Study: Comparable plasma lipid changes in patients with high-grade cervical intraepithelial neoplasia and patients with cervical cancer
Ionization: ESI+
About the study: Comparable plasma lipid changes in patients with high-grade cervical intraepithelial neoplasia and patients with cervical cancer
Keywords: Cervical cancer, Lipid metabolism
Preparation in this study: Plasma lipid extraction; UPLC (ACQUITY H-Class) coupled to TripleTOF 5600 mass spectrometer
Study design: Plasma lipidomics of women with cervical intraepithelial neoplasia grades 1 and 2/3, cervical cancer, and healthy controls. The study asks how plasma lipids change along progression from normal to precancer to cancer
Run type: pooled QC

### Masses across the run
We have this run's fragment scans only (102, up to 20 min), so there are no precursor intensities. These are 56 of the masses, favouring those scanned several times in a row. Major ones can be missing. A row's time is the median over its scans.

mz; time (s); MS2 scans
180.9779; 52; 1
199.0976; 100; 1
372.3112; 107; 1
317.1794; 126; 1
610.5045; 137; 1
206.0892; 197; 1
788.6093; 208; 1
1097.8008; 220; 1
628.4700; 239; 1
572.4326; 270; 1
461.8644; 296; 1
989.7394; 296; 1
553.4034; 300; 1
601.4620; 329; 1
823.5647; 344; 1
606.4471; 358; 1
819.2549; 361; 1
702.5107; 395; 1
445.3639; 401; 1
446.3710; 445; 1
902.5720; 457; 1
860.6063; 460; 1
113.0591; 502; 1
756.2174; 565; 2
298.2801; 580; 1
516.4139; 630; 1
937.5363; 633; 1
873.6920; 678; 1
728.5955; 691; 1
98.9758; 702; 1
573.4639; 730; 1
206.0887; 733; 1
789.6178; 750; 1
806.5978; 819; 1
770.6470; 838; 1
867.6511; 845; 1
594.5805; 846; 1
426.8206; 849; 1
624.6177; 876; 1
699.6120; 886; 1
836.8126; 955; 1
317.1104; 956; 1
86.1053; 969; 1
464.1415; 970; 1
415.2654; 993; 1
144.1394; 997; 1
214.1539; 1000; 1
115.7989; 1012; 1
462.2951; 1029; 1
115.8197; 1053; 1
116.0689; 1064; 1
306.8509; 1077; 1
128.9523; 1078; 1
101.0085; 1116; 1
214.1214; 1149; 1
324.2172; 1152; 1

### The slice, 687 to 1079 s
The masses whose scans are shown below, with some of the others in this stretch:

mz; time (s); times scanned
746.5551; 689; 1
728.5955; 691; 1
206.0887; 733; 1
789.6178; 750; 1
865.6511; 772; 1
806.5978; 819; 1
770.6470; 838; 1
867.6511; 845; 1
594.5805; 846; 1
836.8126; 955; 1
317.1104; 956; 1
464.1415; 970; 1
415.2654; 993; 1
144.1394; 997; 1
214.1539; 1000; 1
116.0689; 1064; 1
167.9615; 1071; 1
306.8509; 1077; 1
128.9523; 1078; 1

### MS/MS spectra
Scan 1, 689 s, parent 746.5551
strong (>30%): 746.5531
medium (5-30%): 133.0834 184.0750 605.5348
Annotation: Best ion formula, uncertain: C40H78N2O8P+. What was isolated is the M+1 isotope of that ion. Confidence 0.71.

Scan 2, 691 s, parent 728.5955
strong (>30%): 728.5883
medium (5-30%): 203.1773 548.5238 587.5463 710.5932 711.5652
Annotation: Best ion formula, uncertain: C42H83NO6P+. Another ion of the same compound would help confirm this.

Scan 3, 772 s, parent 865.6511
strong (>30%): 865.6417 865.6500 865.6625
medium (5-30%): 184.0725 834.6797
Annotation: Likely formula C49H86NO8P ([M+NH4]+, ion C49H90N2O8P+). This scan alone may not settle the call. Confidence 0.73.
Peak assignments:
- m/z 184.0725 C5H15NO4P+
- m/z 865.6417 precursor
- m/z 865.6500 precursor

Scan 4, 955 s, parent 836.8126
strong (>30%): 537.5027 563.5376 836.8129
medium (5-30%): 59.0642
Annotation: Best ion formula, uncertain: C53H106NO5+. Confidence 0.81.
Peak assignments:
- m/z 563.5376 C37H71O3+
- m/z 836.8129 precursor

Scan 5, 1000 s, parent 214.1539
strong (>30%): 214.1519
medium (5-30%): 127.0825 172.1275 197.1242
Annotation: Best ion formula, uncertain: C10H20N3O2+. This scan alone may not settle the call.

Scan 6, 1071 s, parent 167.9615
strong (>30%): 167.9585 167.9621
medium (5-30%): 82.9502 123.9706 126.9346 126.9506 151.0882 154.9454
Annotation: Likely inorganic or metal-containing ion. Confidence 0.65.

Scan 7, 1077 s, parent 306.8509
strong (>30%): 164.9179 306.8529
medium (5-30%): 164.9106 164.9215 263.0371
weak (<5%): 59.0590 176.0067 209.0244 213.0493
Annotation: Likely inorganic or metal-containing ion. Confidence 0.65.

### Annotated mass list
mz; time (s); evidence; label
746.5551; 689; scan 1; perhaps an isotope peak of C40H78N2O8P+
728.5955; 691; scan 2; tentatively C42H83NO6P+
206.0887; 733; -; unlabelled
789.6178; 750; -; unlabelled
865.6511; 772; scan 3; probably C49H86NO8P [M+NH4]+
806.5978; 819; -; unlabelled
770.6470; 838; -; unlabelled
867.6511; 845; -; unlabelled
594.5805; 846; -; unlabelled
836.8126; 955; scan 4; tentatively C53H106NO5+
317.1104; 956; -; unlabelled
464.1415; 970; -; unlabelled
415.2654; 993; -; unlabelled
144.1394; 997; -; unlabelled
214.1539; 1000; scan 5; tentatively C10H20N3O2+
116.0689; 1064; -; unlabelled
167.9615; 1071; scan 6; probably an inorganic or metal-containing ion
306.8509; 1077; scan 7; probably an inorganic or metal-containing ion
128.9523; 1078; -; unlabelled